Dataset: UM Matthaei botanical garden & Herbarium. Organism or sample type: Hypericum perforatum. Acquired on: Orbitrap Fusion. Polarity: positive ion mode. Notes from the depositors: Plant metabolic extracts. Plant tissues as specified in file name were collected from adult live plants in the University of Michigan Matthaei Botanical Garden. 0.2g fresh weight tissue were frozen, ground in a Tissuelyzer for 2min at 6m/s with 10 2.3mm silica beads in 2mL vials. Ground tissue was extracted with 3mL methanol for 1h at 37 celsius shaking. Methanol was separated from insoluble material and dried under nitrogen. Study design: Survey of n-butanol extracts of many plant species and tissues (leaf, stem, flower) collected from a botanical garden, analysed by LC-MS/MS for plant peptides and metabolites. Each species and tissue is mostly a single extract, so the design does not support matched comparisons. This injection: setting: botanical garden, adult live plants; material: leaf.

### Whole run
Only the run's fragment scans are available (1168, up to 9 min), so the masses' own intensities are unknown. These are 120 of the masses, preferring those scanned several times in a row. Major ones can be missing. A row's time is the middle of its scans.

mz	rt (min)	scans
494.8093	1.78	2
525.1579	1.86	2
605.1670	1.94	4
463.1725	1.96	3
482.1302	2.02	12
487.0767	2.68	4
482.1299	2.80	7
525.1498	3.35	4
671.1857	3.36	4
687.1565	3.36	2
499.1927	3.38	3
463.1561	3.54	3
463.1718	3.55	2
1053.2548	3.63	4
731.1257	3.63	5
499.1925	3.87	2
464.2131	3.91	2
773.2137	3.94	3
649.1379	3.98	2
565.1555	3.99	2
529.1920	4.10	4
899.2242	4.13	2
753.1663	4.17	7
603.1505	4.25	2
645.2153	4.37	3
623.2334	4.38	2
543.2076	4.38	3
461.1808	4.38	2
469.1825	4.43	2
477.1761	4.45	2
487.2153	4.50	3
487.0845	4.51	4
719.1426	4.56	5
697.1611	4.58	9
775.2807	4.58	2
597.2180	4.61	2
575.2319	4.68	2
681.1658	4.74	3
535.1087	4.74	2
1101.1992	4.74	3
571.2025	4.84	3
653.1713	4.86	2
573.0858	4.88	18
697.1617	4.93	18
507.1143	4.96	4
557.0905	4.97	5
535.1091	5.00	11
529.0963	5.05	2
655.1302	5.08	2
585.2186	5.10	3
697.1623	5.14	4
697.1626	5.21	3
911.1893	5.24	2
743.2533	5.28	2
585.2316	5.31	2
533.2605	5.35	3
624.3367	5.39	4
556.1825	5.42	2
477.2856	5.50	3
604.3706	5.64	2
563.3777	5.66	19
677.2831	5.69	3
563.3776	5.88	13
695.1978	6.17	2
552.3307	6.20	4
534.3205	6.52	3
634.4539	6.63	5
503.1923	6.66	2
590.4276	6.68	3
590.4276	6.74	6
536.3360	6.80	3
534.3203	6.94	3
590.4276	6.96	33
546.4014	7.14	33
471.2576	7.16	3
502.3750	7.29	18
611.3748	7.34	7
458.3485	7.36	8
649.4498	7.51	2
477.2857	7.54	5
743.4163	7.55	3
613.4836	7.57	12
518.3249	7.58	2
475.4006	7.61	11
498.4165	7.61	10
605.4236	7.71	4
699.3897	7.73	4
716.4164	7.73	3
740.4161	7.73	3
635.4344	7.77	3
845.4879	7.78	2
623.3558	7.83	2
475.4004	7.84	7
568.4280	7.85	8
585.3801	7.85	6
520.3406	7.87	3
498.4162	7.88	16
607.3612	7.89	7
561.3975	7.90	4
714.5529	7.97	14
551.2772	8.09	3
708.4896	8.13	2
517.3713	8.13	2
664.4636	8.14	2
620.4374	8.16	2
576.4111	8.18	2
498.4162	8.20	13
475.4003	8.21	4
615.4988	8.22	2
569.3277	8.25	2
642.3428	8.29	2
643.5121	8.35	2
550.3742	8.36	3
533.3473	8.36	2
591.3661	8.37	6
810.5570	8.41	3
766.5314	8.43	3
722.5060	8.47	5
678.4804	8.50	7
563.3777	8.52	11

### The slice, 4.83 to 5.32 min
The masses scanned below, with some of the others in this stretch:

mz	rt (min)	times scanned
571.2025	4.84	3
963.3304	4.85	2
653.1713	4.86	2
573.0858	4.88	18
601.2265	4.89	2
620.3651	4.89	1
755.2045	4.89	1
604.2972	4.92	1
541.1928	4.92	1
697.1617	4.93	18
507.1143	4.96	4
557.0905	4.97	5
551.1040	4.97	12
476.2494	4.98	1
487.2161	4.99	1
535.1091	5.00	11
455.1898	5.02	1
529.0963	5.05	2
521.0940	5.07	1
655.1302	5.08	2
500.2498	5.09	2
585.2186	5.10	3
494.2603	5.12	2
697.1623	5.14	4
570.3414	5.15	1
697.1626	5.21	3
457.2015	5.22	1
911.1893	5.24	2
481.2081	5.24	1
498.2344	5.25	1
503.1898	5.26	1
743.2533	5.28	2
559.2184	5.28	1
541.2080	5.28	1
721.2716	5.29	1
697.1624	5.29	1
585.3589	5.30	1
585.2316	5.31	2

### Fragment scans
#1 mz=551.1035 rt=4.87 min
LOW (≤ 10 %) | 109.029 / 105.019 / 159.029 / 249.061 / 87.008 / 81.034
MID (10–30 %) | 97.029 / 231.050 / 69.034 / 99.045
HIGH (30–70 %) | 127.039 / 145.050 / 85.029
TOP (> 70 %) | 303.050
Level 2: Quercetin 3-O-malonylglucoside | C24H22O15 | [M+H]+ | O=C(O)CC(=O)OCC1OC(Oc2c(-c3ccc(O)c(O)c3)oc3cc(O)cc(O)c3c2=O)C(O)C(O)C1O Regioisomers cannot be ruled out by MS2. Compound class: Phenylpropanoids and polyketides > Flavonoids.
Peaks:
- 69.034 C4H5O+
- 81.034 C5H5O+
- 85.029 C4H5O2+
- 87.008 C3H3O3+
- 97.029 C5H5O2+
- 99.045 C5H7O2+
- 105.019 C3H5O4+
- 109.029 C6H5O2+
- 127.039 C6H7O3+
- 145.050 C6H9O4+
- 159.029 C6H7O5+
- 231.050 C9H11O7+

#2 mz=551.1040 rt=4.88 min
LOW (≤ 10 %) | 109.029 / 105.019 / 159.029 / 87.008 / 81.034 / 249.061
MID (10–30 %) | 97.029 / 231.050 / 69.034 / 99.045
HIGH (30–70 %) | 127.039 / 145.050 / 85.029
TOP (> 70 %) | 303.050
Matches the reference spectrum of Quercetin 3-O-malonylglucoside. Formula C24H22O15, ion [M+H]+, structure Oc1ccc(-c2oc3cc(O)cc(O)c3c(=O)c2OC2OC(COC(=O)CC(=O)O)C(O)C(O)C2O)cc1O. No standard was run, so an isomer is possible. Belongs to Phenylpropanoids and polyketides > Flavonoids.
Peaks:
- 69.034 C4H5O+
- 81.034 C5H5O+
- 85.029 C4H5O2+
- 87.008 C3H3O3+
- 97.029 C5H5O2+
- 99.045 C5H7O2+
- 105.019 C3H5O4+
- 109.029 C6H5O2+
- 127.039 C6H7O3+
- 145.050 C6H9O4+
- 159.029 C6H7O5+
- 231.050 C9H11O7+
- 303.050 C15H11O7+

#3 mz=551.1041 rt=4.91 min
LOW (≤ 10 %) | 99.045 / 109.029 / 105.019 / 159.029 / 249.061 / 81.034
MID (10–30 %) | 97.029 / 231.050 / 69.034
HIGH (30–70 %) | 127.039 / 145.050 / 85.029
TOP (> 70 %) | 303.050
Quercetin 3-O-malonylglucoside, C24H22O15, [M+H]+, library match (level 2). SMILES O=C(O)CC(=O)OCC1OC(Oc2c(-c3ccc(O)c(O)c3)oc3cc(O)cc(O)c3c2=O)C(O)C(O)C1O Isomers are not excluded. Class: Phenylpropanoids and polyketides > Flavonoids.
Peaks:
- 69.034 C4H5O+
- 81.034 C5H5O+
- 85.029 C4H5O2+
- 97.029 C5H5O2+
- 99.045 C5H7O2+
- 105.019 C3H5O4+
- 109.029 C6H5O2+
- 127.039 C6H7O3+
- 145.050 C6H9O4+
- 159.029 C6H7O5+
- 231.050 C9H11O7+
- 303.050 C15H11O7+

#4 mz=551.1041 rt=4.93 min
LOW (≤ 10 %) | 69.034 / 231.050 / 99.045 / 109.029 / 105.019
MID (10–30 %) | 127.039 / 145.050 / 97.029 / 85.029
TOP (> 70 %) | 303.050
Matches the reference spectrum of Quercetin 3-O-malonylglucoside. Formula C24H22O15, ion [M+H]+, structure O=C(O)CC(=O)OCC1OC(Oc2c(-c3ccc(O)c(O)c3)oc3cc(O)cc(O)c3c2=O)C(O)C(O)C1O. Isomers are not excluded. Class: Phenylpropanoids and polyketides / Flavonoids.
Peaks:
- 69.034 C4H5O+
- 85.029 C4H5O2+
- 97.029 C5H5O2+
- 99.045 C5H7O2+
- 105.019 C3H5O4+
- 109.029 C6H5O2+
- 127.039 C6H7O3+
- 145.050 C6H9O4+

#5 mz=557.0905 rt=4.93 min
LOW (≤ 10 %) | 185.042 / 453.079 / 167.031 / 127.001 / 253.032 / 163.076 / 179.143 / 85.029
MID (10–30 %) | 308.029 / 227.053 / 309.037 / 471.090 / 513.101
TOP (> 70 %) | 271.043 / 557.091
Likely formula C24H22O14 ([M+Na]+, ion C24H22NaO14+).

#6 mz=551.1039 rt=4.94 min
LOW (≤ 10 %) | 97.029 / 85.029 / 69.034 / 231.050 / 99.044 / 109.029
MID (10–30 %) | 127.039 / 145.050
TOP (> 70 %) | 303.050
Neutral formula C24H22O15 ([M+H]+); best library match Quercetin 3-O-malonylglucoside, SMILES O=C(O)CC(=O)OCC1OC(Oc2c(-c3ccc(O)c(O)c3)oc3cc(O)cc(O)c3c2=O)C(O)C(O)C1O. A positional isomer or stereoisomer could give the same spectrum. Class: Phenylpropanoids and polyketides > Flavonoids.
Peaks:
- 69.034 C4H5O+
- 85.029 C4H5O2+
- 97.029 C5H5O2+
- 99.044 C5H7O2+
- 109.029 C6H5O2+
- 127.039 C6H7O3+
- 145.050 C6H9O4+

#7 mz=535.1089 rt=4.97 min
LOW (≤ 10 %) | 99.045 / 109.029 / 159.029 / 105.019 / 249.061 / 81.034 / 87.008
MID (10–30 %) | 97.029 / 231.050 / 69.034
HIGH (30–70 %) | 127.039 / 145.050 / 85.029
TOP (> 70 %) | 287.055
Appears at about the same time as scan 5, and together they fit one molecule, C24H22O14, as [M+Na]+ there and [M+H]+ here. That would make the ion C24H23O14+.
Peaks:
- 69.034 C4H5O+
- 85.029 C4H5O2+
- 97.029 C5H5O2+
- 99.045 C5H7O2+
- 105.019 C3H5O4+
- 109.029 C6H5O2+
- 127.039 C6H7O3+
- 145.050 C6H9O4+
- 159.029 C6H7O5+
- 231.050 C9H11O7+

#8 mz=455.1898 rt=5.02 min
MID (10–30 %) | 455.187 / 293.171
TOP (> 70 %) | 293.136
Best ion formula, uncertain: C20H32NaO10+. This scan alone may not settle the call. (p = 0.80).
Peaks:
- 293.136 C14H22NaO5+ loss of C6H10O5
- 455.187 C20H32NaO10+ precursor

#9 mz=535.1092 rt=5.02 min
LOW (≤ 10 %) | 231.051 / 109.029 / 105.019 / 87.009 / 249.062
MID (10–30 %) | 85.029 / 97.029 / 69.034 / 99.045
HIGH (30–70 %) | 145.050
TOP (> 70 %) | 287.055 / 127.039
Appears at about the same time as scan 5, and together they fit one molecule, C24H22O14, as [M+Na]+ there and [M+H]+ here. That would make the ion C24H23O14+.
Peaks:
- 69.034 C4H5O+
- 85.029 C4H5O2+
- 97.029 C5H5O2+
- 99.045 C5H7O2+
- 109.029 C6H5O2+
- 127.039 C6H7O3+
- 145.050 C6H9O4+
- 231.051 C9H11O7+

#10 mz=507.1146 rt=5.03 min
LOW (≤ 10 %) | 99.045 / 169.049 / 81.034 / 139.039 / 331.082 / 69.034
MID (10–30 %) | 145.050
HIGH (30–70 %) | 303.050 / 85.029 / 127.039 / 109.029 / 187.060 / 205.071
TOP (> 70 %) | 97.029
[M+H]+ of C23H22O13; a weak lead is CC(=O)OC1C(Oc2c(-c3ccc(O)c(O)c3)oc3cc(O)cc(O)c3c2=O)OC(CO)C(O)C1O or something close to it. (p = 0.52). Class: Flavonoids.
Peaks:
- 81.034 C5H5O+
- 85.029 C4H5O2+
- 97.029 C5H5O2+
- 99.045 C5H7O2+
- 109.029 C6H5O2+
- 127.039 C6H7O3+
- 145.050 C6H9O4+
- 169.049 C8H9O4+
- 187.060 C8H11O5+
- 205.071 C8H13O6+
- 303.050 C15H11O7+

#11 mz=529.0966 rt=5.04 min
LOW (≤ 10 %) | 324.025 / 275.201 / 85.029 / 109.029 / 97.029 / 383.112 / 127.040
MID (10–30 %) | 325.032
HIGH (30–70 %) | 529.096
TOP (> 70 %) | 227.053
[M+Na]+ of C23H22O13; a weak lead is Quercetin-3-O-glucosyl-6''-acetate, CC(=O)OCC1OC(Oc2c(-c3ccc(O)c(O)c3)oc3cc(O)cc(O)c3c2=O)C(O)C(O)C1O or something close to it. (p = 0.55). Class: Flavonoids.
Peaks:
- 227.053 C8H12NaO6+
- 325.032 C15H10NaO7+
- 529.096 C23H22NaO13+ precursor

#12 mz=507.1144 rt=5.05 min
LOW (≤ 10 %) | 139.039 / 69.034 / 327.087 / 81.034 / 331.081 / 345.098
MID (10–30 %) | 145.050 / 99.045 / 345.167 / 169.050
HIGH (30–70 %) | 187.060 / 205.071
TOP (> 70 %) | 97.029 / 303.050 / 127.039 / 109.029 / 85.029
[M+H]+ of C23H22O13; a weak lead is CC(=O)OC1C(Oc2c(-c3ccc(O)c(O)c3)oc3cc(O)cc(O)c3c2=O)OC(CO)C(O)C1O or something close to it. (p = 0.52). Class: Flavonoids.
Peaks:
- 69.034 C4H5O+
- 85.029 C4H5O2+
- 97.029 C5H5O2+
- 99.045 C5H7O2+
- 109.029 C6H5O2+
- 127.039 C6H7O3+
- 139.039 C7H7O3+
- 145.050 C6H9O4+
- 169.050 C8H9O4+
- 187.060 C8H11O5+
- 205.071 C8H13O6+
- 303.050 C15H11O7+
- 327.087 C18H15O6+ loss of C5H8O7

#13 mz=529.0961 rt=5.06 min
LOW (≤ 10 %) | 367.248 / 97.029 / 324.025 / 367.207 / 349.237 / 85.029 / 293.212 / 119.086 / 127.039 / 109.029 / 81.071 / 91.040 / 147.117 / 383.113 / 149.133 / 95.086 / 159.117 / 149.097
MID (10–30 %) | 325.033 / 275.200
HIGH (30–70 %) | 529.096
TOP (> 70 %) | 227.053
Ion formula C23H22NaO13+; adduct and structure open.

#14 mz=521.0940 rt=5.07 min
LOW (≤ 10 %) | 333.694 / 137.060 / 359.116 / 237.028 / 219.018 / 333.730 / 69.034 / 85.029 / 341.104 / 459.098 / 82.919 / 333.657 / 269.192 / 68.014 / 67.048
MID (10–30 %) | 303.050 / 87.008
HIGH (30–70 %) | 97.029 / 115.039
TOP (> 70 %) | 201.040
Best ion formula, uncertain: C23H21O14+. (p = 0.79).
Peaks:
- 69.034 C4H5O+
- 85.029 C4H5O2+
- 87.008 C3H3O3+
- 97.029 C5H5O2+
- 115.039 C5H7O3+
- 137.060 C8H9O2+
- 201.040 C8H9O6+
- 303.050 C15H11O7+
- 341.104 C19H17O6+ loss of C4H4O8
Possible structures for C23H20O14 [M+H]+ (probability):
- CC(=O)OC1C(Oc2c(-c3ccc(O)c(O)c3)oc3cc(O)cc(O)c3c2=O)OC(C(=O)O)C(O)C1O, p=0.16
- O=C(O)CC(=O)OC1C(Oc2c(-c3ccc(O)c(O)c3)oc3cc(O)cc(O)c3c2=O)OCC(O)C1O, p=0.14
- none of these, p=0.70

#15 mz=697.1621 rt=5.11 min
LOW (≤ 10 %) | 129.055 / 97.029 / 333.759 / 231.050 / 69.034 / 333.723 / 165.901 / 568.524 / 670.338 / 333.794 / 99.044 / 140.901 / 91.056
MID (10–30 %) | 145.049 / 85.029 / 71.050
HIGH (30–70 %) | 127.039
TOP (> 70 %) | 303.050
Likely formula C30H32O19 ([M+H]+, ion C30H33O19+). (p = 0.97). Class: Flavonoids.
Peaks:
- 69.034 C4H5O+
- 71.050 C4H7O+
- 85.029 C4H5O2+
- 97.029 C5H5O2+
- 127.039 C6H7O3+
- 129.055 C6H9O3+
- 145.049 C6H9O4+
Possible structures for C30H32O19 [M+H]+ (probability):
- Quercetin 3-(6''-malonylneohesperidoside), CC1OC(OC2C(Oc3c(-c4ccc(O)c(O)c4)oc4cc(O)cc(O)c4c3=O)OC(COC(=O)CC(=O)O)C(O)C2O)C(O)C(O)C1O, p=0.11
- CC1OC(OCC2OC(Oc3c(-c4ccc(O)c(O)c4)oc4cc(O)cc(O)c4c3=O)C(O)C(OC(=O)CC(=O)O)C2O)C(O)C(O)C1O, p=0.11
- CC1OC(OC2C(O)C(COC(=O)CC(=O)O)OC(Oc3c(-c4ccc(O)c(O)c4)oc4cc(O)cc(O)c4c3=O)C2O)C(O)C(O)C1O (in silico), p=0.04
- CC1OC(Oc2c(-c3ccc(O)c(O)c3)oc3cc(O)cc(O)c3c2=O)C(O)C(O)C1OC1OC(COC(=O)CC(=O)O)C(O)C(O)C1O (in silico), p=0.04
- none of these, p=0.70

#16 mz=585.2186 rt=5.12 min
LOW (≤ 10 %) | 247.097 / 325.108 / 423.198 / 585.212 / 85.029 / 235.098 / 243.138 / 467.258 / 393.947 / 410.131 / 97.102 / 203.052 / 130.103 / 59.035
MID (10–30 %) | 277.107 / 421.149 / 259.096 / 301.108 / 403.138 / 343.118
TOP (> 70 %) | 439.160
Likely formula C27H36O14 ([M+H]+, ion C27H37O14+). (p = 0.99).
Peaks:
- 85.029 C4H5O2+
- 235.098 C13H15O4+
- 247.097 C14H15O4+
- 277.107 C15H17O5+
- 301.108 C17H17O5+
- 343.118 C19H19O6+
- 439.160 C21H27O10+ loss of C6H10O4

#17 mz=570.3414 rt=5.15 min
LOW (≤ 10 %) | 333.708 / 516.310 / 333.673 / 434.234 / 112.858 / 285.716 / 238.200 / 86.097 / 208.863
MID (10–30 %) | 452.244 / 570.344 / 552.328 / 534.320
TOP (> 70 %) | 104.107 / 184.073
Tentatively the lipid LPC 18:1;O3 (C26H52NO10P, [M+H]+). (p = 0.93).
Peaks:
- 104.107 C5H14NO+
- 184.073 C5H15NO4P+
- 452.244 C20H39NO8P+ loss of C6H14O2
- 516.310 C26H47NO7P+ loss of 3 H2O
- 534.320 C26H49NO8P+ loss of 2 H2O
- 570.344 C26H53NO10P+ precursor

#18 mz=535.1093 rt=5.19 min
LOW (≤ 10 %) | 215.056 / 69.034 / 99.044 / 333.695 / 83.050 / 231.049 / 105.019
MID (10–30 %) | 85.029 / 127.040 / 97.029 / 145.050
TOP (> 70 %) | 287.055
This mass peaks at the same time as that of scan 5, and together they fit one molecule, C24H22O14, as [M+Na]+ there and [M+H]+ here. That would make the ion C24H23O14+.

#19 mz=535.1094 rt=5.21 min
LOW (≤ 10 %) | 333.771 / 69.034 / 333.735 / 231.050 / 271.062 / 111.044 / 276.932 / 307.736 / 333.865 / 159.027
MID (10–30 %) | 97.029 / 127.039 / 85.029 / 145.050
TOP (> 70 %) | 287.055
This mass peaks at the same time as that of scan 5, and the two masses fit one molecule, C24H22O14, as [M+Na]+ there and [M+H]+ here. The ion is then C24H23O14+.

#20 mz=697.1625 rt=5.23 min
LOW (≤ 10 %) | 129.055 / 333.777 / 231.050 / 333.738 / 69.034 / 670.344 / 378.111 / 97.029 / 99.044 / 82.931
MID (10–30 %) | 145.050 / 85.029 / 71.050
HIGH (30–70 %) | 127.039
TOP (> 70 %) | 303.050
Likely formula C30H32O19 ([M+H]+, ion C30H33O19+). (p = 0.97). Class: Flavonoids.
Peaks:
- 69.034 C4H5O+
- 71.050 C4H7O+
- 85.029 C4H5O2+
- 97.029 C5H5O2+
- 127.039 C6H7O3+
- 129.055 C6H9O3+
- 145.050 C6H9O4+
Possible structures for C30H32O19 [M+H]+ (probability):
- Quercetin 3-(6''-malonylneohesperidoside), CC1OC(OC2C(Oc3c(-c4ccc(O)c(O)c4)oc4cc(O)cc(O)c4c3=O)OC(COC(=O)CC(=O)O)C(O)C2O)C(O)C(O)C1O, p=0.11
- CC1OC(OCC2OC(Oc3c(-c4ccc(O)c(O)c4)oc4cc(O)cc(O)c4c3=O)C(O)C(OC(=O)CC(=O)O)C2O)C(O)C(O)C1O, p=0.11
- CC1OC(OC2C(O)C(COC(=O)CC(=O)O)OC(Oc3c(-c4ccc(O)c(O)c4)oc4cc(O)cc(O)c4c3=O)C2O)C(O)C(O)C1O (in silico), p=0.04
- CC1OC(Oc2c(-c3ccc(O)c(O)c3)oc3cc(O)cc(O)c3c2=O)C(O)C(O)C1OC1OC(COC(=O)CC(=O)O)C(O)C(O)C1O (in silico), p=0.04
- none of these, p=0.70

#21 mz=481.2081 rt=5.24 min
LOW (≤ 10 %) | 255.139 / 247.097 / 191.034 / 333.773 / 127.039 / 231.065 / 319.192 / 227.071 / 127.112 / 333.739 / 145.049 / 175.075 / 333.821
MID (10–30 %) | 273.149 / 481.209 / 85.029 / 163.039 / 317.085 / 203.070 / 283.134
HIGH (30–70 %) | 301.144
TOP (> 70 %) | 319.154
Best ion formula, uncertain: C24H33O10+. (p = 0.58).
Peaks:
- 85.029 C4H5O2+
- 127.039 C6H7O3+
- 127.112 C8H15O+
- 163.039 C9H7O3+
- 227.071 C14H11O3+
- 247.097 C14H15O4+
- 255.139 C17H19O2+
- 273.149 C17H21O3+
- 283.134 C18H19O3+ loss of C6H14O7
- 301.144 C18H21O4+ loss of C6H12O6
- 319.154 C18H23O5+ loss of C6H10O5
- 319.192 C19H27O4+ loss of C5H6O6
- 481.209 C24H33O10+ precursor
Possible structures for C24H32O10 [M+H]+ (probability):
- CC1CCCC(=O)CCCC=Cc2cc(OC3OC(CO)C(O)C(O)C3O)cc(O)c2C(=O)O1, p=0.18
- none of these, p=0.82

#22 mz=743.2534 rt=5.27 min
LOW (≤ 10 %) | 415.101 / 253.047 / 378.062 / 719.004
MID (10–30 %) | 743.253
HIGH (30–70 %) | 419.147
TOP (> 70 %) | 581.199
Likely formula C35H44O16 ([M+Na]+, ion C35H44NaO16+).

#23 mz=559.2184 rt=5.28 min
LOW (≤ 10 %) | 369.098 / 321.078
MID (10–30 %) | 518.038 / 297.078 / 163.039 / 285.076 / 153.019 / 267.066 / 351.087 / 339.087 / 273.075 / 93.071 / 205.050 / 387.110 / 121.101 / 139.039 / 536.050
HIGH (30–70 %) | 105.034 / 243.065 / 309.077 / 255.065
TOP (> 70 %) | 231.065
Best ion formula, uncertain: C29H35O11+. (p = 0.81).
Peaks:
- 93.071 C7H9+
- 105.034 C7H5O+
- 121.101 C9H13+
- 139.039 C7H7O3+
- 153.019 C7H5O4+
- 163.039 C9H7O3+
- 205.050 C11H9O4+
- 231.065 C13H11O4+
- 243.065 C14H11O4+
- 267.066 C16H11O4+
- 285.076 C16H13O5+
- 297.078 C17H13O5+
- 309.077 C18H13O5+
- 321.078 C19H13O5+
- 339.087 C19H15O6+
- 351.087 C20H15O6+
- 369.098 C20H17O7+ loss of C9H18O4
- 387.110 C20H19O8+ loss of C9H16O3

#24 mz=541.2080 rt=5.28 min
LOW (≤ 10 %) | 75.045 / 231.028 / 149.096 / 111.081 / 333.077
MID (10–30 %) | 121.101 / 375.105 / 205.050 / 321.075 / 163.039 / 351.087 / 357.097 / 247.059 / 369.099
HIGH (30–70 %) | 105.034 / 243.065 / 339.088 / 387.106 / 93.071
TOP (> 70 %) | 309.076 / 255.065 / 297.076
Best ion formula, uncertain: C29H33O10+. Another ion of the same compound would help confirm this. (p = 0.77).
Peaks:
- 75.045 C3H7O2+
- 93.071 C7H9+
- 105.034 C7H5O+
- 111.081 C7H11O+
- 121.101 C9H13+
- 149.096 C10H13O+
- 163.039 C9H7O3+
- 205.050 C11H9O4+
- 255.065 C15H11O4+
- 297.076 C17H13O5+
- 309.076 C18H13O5+
- 333.077 C20H13O5+
- 339.088 C19H15O6+
- 351.087 C20H15O6+ loss of C9H18O4
- 357.097 C19H17O7+ loss of C10H16O3
- 369.099 C20H17O7+ loss of C9H16O3

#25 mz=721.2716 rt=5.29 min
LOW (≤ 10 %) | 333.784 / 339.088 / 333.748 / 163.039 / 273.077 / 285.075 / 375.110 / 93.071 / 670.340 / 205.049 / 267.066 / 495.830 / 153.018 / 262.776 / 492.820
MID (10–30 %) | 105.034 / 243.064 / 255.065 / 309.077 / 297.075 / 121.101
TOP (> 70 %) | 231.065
Appears at about the same time as scan 22, and together they fit one molecule, C35H44O16, as [M+Na]+ there and [M+H]+ here. The ion is then C35H45O16+.
Peaks:
- 93.071 C7H9+
- 105.034 C7H5O+
- 121.101 C9H13+
- 153.018 C7H5O4+
- 163.039 C9H7O3+
- 231.065 C13H11O4+
- 267.066 C16H11O4+
- 273.077 C15H13O5+
- 309.077 C18H13O5+
- 339.088 C19H15O6+
- 375.110 C19H19O8+

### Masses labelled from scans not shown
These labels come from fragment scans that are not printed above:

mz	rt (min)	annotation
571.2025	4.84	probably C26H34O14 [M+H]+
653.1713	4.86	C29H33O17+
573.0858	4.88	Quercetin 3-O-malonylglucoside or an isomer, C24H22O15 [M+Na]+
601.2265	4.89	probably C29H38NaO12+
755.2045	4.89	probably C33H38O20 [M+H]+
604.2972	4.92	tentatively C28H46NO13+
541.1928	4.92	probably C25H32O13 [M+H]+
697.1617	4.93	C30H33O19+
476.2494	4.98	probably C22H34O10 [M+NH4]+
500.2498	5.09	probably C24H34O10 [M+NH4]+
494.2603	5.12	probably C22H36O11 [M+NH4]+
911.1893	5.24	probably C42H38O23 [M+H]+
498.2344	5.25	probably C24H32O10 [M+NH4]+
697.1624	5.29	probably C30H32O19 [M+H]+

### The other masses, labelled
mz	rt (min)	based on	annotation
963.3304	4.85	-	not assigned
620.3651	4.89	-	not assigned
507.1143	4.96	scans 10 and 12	tentatively CC(=O)OC1C(Oc2c(-c3ccc(O)c(O)c3)oc3cc(O)cc(O)c3c2=O)OC(CO)C(O)C1O or an isomer, C23H22O13 [M+H]+
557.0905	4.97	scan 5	probably C24H22O14 [M+Na]+
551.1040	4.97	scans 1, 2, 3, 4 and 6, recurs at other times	putatively Quercetin 3-O-malonylglucoside or an isomer, C24H22O15 [M+H]+ (perhaps background, or a peak's tail)
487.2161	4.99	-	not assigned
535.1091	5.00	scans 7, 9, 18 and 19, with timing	probably [M+H]+ of the molecule that gives 557.0905 (C24H22O14)
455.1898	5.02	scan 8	tentatively C20H32NaO10+
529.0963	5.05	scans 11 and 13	tentatively Quercetin-3-O-glucosyl-6''-acetate or an isomer, C23H22O13 [M+Na]+
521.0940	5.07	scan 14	tentatively C23H21O14+
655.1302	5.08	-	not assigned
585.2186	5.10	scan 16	probably C27H36O14 [M+H]+
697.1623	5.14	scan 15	probably C30H32O19 [M+H]+
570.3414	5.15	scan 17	tentatively LPC 18:1;O3, C26H52NO10P [M+H]+
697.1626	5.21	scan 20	probably C30H32O19 [M+H]+
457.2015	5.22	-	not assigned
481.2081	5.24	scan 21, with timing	probably [M+H]+ of the molecule that gives 498.2344 (C24H32O10)
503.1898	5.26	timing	probably [M+Na]+ of the molecule that gives 498.2344 (C24H32O10)
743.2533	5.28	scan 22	probably C35H44O16 [M+Na]+
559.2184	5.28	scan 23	tentatively C29H35O11+
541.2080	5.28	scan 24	tentatively C29H33O10+
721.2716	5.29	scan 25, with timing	probably [M+H]+ of the molecule that gives 743.2533 (C35H44O16)
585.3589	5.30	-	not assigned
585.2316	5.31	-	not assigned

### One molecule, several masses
- At 4.97 min, 2 masses probably come from one molecule, C24H22O14: 557.0905 [M+Na]+ and 535.1091 [M+H]+.
- At 5.25 min, 3 masses probably come from one molecule, C24H32O10: 498.2344 [M+NH4]+, 481.2081 [M+H]+ and 503.1898 [M+Na]+.
- At 5.28 min, 2 masses probably come from one molecule, C35H44O16: 743.2533 [M+Na]+ and 721.2716 [M+H]+.